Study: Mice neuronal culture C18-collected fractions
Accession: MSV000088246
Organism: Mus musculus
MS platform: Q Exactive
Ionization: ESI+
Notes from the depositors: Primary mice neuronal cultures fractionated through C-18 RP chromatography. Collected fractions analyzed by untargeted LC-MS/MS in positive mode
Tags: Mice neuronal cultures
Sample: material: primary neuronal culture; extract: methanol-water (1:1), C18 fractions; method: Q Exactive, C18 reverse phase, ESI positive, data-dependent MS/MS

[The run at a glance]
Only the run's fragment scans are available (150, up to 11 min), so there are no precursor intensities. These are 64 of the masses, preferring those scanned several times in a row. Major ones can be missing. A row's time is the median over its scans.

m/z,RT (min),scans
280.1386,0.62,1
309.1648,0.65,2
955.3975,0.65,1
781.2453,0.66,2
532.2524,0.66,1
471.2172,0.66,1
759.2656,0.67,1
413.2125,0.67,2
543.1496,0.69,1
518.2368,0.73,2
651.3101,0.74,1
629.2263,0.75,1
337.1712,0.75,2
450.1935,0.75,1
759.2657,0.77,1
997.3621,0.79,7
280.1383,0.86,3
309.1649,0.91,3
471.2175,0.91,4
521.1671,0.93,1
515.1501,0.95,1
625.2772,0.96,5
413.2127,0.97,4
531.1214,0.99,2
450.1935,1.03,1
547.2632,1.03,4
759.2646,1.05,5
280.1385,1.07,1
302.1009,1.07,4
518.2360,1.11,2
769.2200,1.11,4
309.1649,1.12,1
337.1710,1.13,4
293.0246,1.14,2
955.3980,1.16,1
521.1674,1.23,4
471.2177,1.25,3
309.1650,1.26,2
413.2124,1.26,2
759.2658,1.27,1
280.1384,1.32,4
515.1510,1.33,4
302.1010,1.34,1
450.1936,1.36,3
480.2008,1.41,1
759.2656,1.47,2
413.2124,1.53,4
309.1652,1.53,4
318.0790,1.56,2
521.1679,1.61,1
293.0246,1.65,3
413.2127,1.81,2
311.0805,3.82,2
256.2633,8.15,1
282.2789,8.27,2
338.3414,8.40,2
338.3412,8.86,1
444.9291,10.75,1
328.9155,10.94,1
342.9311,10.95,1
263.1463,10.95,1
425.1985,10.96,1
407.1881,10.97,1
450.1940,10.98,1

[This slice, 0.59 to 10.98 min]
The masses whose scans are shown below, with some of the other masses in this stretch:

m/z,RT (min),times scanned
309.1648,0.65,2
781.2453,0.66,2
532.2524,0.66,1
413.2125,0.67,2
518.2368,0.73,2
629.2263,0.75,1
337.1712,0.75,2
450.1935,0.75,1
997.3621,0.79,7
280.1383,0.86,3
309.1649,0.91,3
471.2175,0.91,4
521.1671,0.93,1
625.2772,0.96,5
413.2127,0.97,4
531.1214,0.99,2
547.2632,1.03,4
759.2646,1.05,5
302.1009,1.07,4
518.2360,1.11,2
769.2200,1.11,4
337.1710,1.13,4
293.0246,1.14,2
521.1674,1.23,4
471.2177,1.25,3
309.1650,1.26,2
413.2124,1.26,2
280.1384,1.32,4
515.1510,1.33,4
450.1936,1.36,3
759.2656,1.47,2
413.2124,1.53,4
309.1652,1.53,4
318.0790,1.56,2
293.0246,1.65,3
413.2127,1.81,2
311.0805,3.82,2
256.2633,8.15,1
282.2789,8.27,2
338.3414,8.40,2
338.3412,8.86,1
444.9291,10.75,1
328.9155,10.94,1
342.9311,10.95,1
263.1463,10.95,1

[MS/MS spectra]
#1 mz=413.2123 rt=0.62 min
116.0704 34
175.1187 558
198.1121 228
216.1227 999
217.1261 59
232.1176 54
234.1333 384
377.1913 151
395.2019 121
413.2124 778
Ion C16H33N2O10+, likely [M+H]+ of C16H32N2O10; structure open. This scan alone may not settle the call.
Peak formulas, by exact mass: 198.1121 C10H16NO3+; 216.1227 C10H18NO4+; 232.1176 C10H18NO5+; 234.1333 C10H20NO5+; 377.1913 C16H29N2O8+ loss of 2 H2O; 395.2019 C16H31N2O9+ loss of H2O; 413.2124 precursor

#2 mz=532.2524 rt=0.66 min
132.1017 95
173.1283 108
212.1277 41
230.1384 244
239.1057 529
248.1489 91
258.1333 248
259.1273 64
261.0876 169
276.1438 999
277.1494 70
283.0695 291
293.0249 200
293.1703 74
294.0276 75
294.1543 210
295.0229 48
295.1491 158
Low-mass fragments fit 173.1283 C8H17N2O2+, 132.1017 C6H14NO2+. Formula candidates: C27H35N5NaO5+ 0.08.

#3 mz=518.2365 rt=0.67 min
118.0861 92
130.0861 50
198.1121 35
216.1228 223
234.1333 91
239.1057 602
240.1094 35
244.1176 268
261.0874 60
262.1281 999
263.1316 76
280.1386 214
Low-mass fragments fit 130.0861 C6H12NO2+, 118.0861 C5H12NO2+.

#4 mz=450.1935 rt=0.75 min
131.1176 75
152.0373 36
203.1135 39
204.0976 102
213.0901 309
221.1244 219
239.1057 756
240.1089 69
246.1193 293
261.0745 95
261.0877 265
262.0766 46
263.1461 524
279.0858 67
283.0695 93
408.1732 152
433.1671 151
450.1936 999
Precursor loses NH3 to 433.1671. Low-mass fragments fit 131.1176 C6H15N2O+.

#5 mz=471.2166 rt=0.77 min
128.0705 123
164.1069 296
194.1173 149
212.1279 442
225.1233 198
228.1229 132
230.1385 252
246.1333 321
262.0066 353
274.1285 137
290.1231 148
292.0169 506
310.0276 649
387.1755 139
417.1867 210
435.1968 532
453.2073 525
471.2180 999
Ion C18H35N2O12+, likely [M+H]+ of C18H34N2O12; structure open. This scan alone may not settle the call.
Peak formulas, by exact mass: 128.0705 C6H10NO2+; 164.1069 C10H14NO+; 194.1173 C11H16NO2+; 212.1279 C11H18NO3+; 225.1233 C11H17N2O3+; 228.1229 C11H18NO4+; 230.1385 C11H20NO4+; 246.1333 C11H20NO5+; 274.1285 C12H20NO6+; 290.1231 C12H20NO7+; 387.1755 C17H27N2O8+; 417.1867 C18H29N2O9+ loss of 3 H2O; 435.1968 C18H31N2O10+ loss of 2 H2O; 453.2073 C18H33N2O11+ loss of H2O; 471.2180 precursor
Candidates for C18H34N2O12 [M+H]+, with the chance of each: O=C(O)C(CCCCNCC(=O)C(O)C(O)C(O)CO)NCC(=O)C(O)C(O)C(O)CO 0.24; NC(CCCCNCC(=O)C(O)C(OC1OC(CO)C(O)C(O)C1O)C(O)CO)C(=O)O 0.07; other 0.69

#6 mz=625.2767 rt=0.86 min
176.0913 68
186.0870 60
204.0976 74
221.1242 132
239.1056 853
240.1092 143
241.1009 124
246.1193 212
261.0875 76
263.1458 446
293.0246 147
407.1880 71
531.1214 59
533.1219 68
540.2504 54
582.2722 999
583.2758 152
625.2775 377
Tentatively Rhodostreptomycin A, CNC1C(OC2C(OC3C(O)C(O)C(NC(=N)N)C(O)C3NC(=N)N)OC(C)C23OC(O)=NC3O)OC(CO)C(O)C1O or a related isomer (C22H40N8O13, [M+H]+). Likely class: Organooxygen compounds.
Peak formulas, by exact mass: 176.0913 C7H14NO4+; 186.0870 C7H12N3O3+; 204.0976 C7H14N3O4+; 221.1242 C7H17N4O4+; 246.1193 C8H16N5O4+; 263.1458 C8H19N6O4+; 540.2504 C20H38N5O12+ loss of C2H3N3O; 582.2722 C21H40N7O12+ loss of HNCO; 625.2775 precursor

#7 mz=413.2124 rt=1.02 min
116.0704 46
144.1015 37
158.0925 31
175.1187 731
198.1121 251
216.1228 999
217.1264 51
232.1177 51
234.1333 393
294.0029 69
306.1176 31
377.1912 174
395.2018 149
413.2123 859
Precursor loses H2O to 395.2018, 2 H2O to 377.1912.

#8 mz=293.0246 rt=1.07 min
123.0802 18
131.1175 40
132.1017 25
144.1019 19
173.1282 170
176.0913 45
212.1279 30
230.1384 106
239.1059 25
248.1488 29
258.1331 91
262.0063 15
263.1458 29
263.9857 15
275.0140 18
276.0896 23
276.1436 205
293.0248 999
No annotation.

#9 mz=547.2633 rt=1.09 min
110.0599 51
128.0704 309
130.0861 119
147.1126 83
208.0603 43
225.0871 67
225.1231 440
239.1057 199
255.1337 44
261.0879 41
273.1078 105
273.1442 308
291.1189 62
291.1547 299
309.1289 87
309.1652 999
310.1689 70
Low-mass fragments fit 147.1126 C6H15N2O2+, 130.0861 C6H12NO2+, 128.0704 C6H10NO2+, 110.0599 C6H8NO+. Formula candidates: C28H39N2O9+ 0.11.

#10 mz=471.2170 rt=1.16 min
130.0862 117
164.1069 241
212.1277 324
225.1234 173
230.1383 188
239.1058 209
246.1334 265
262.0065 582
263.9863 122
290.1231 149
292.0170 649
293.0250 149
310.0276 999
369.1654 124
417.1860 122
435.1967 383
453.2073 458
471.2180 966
Ion C18H35N2O12+, likely [M+H]+ of C18H34N2O12; structure open. This scan alone may not settle the call.
Peak formulas, by exact mass: 130.0862 C6H12NO2+; 164.1069 C10H14NO+; 212.1277 C11H18NO3+; 225.1234 C11H17N2O3+; 230.1383 C11H20NO4+; 239.1058 C16H15O2+; 246.1334 C11H20NO5+; 290.1231 C12H20NO7+; 369.1654 C17H25N2O7+; 417.1860 C18H29N2O9+ loss of 3 H2O; 435.1967 C18H31N2O10+ loss of 2 H2O; 453.2073 C18H33N2O11+ loss of H2O; 471.2180 precursor
Candidates for C18H34N2O12 [M+H]+, with the chance of each: O=C(O)C(CCCCNCC(=O)C(O)C(O)C(O)CO)NCC(=O)C(O)C(O)C(O)CO 0.27; NC(CCCCNCC(=O)C(O)C(OC1OC(CO)C(O)C(O)C1O)C(O)CO)C(=O)O 0.08; NC(CCCCNCC1(O)OCC(O)C(OC2OC(CO)C(O)C(O)C2O)C1O)C(=O)O 0.03; other 0.62

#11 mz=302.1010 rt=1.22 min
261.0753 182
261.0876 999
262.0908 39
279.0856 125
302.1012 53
No annotation.

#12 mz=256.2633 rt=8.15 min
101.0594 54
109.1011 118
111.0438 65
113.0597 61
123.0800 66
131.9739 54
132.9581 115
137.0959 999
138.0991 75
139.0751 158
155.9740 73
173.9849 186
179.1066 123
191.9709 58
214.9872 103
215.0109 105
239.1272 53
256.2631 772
Formula candidates: C16H34NO+ 0.11.

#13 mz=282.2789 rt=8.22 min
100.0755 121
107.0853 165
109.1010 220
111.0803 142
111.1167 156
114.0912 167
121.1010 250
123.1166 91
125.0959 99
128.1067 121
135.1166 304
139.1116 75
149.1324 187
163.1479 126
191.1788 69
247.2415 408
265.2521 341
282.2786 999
A weak lead: FA 18:1 amide, C18H35NO, [M+H]+.
Peak formulas, by exact mass: 100.0755 C5H10NO+; 107.0853 C8H11+; 109.1010 C8H13+; 111.0803 C7H11O+; 111.1167 C8H15+; 114.0912 C6H12NO+; 121.1010 C9H13+; 123.1166 C9H15+; 125.0959 C8H13O+; 128.1067 C7H14NO+; 135.1166 C10H15+; 139.1116 C9H15O+; 149.1324 C11H17+; 247.2415 C18H31+ loss of H2O + NH3; 265.2521 C18H33O+ loss of NH3; 282.2786 precursor

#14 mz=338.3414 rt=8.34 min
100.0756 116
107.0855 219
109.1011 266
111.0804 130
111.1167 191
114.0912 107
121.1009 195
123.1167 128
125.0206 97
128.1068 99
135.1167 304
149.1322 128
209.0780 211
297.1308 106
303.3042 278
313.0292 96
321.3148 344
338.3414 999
A weak lead: FA 22:1 amide, C22H43NO, [M+H]+.
Peak formulas, by exact mass: 100.0756 C5H10NO+; 107.0855 C8H11+; 109.1011 C8H13+; 111.0804 C7H11O+; 111.1167 C8H15+; 114.0912 C6H12NO+; 121.1009 C9H13+; 123.1167 C9H15+; 128.1068 C7H14NO+; 135.1167 C10H15+; 149.1322 C11H17+; 303.3042 C22H39+ loss of H2O + NH3; 321.3148 C22H41O+ loss of NH3; 338.3414 precursor

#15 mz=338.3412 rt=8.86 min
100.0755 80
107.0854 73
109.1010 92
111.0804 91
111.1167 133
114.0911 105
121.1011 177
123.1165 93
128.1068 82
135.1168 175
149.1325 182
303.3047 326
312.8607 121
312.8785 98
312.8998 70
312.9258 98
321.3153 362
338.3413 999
A weak lead: FA 22:1 amide, C22H43NO, [M+H]+.
Peak formulas, by exact mass: 100.0755 C5H10NO+; 107.0854 C8H11+; 109.1010 C8H13+; 111.0804 C7H11O+; 111.1167 C8H15+; 114.0911 C6H12NO+; 121.1011 C9H13+; 123.1165 C9H15+; 128.1068 C7H14NO+; 135.1168 C10H15+; 149.1325 C11H17+; 303.3047 C22H39+ loss of H2O + NH3; 321.3153 C22H41O+ loss of NH3; 338.3413 precursor

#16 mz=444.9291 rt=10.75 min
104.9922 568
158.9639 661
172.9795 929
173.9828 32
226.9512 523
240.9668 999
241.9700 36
Reads as inorganic or metal-containing ion.

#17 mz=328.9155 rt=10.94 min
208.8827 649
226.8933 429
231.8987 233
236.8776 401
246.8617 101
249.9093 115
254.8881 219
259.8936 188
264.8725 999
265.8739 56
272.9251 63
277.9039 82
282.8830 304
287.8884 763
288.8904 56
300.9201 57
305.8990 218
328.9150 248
Reads as inorganic or metal-containing ion.

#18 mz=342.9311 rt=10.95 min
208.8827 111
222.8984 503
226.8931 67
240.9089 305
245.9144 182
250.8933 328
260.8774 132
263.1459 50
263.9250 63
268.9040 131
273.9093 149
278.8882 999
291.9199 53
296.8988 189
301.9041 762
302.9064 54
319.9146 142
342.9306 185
Reads as inorganic or metal-containing ion.

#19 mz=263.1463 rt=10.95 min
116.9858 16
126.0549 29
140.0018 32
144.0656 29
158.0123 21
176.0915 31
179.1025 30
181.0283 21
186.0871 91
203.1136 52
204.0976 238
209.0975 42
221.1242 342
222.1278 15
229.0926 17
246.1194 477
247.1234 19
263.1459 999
Tentatively Streptidine, NC(N)=NC1C(O)C(O)C(O)C(N=C(N)N)C1O or a related isomer (C8H18N6O4, [M+H]+). Likely class: Organooxygen compounds.
Peak formulas, by exact mass: 179.1025 C6H15N2O4+ loss of C2H4N4; 186.0871 C7H12N3O3+ loss of CH7N3O; 203.1136 C7H15N4O3+ loss of CH4N2O; 204.0976 C7H14N3O4+ loss of CH5N3; 221.1242 C7H17N4O4+ loss of CH2N2; 246.1194 C8H16N5O4+ loss of NH3; 263.1459 precursor
Candidates for C8H18N6O4 [M+H]+, with the chance of each: Streptidine, NC(N)=NC1C(O)C(O)C(O)C(N=C(N)N)C1O 0.33; NN=CNC1C(O)C(O)C(O)C(N=C(N)N)C1O 0.05; other 0.62

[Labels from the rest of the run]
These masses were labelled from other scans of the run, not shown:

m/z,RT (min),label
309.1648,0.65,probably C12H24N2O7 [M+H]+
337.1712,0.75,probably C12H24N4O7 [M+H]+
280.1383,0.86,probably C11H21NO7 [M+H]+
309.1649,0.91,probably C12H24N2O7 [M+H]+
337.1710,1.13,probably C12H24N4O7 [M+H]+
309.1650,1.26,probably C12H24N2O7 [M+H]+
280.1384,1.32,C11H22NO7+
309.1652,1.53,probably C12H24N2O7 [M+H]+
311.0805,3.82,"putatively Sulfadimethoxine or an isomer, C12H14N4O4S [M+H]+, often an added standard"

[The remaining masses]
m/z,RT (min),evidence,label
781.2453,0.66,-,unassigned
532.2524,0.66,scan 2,unassigned
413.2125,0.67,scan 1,probably C16H32N2O10 [M+H]+
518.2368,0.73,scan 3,unassigned
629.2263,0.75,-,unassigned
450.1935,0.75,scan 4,unassigned
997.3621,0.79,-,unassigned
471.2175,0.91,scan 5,probably C18H34N2O12 [M+H]+
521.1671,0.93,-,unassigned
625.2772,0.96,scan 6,"tentatively Rhodostreptomycin A or an isomer, C22H40N8O13 [M+H]+"
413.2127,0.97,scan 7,unassigned
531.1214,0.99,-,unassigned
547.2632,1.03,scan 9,unassigned
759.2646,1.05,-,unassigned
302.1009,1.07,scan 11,unassigned
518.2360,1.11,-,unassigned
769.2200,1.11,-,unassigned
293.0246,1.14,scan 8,unassigned
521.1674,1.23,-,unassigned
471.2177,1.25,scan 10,probably C18H34N2O12 [M+H]+
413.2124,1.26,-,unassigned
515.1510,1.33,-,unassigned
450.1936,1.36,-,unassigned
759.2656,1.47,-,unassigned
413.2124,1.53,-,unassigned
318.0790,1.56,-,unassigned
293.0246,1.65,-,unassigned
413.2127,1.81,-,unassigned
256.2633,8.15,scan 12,unassigned
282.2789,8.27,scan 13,"tentatively FA 18:1 amide, C18H35NO [M+H]+, usually a lab contaminant"
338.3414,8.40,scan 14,"tentatively FA 22:1 amide, C22H43NO [M+H]+, usually a lab contaminant"
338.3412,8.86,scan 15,"tentatively FA 22:1 amide, C22H43NO [M+H]+, usually a lab contaminant"
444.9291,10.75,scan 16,probably an inorganic or metal-containing ion
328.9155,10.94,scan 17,probably an inorganic or metal-containing ion
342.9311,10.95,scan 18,probably an inorganic or metal-containing ion
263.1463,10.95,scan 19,"tentatively Streptidine or an isomer, C8H18N6O4 [M+H]+"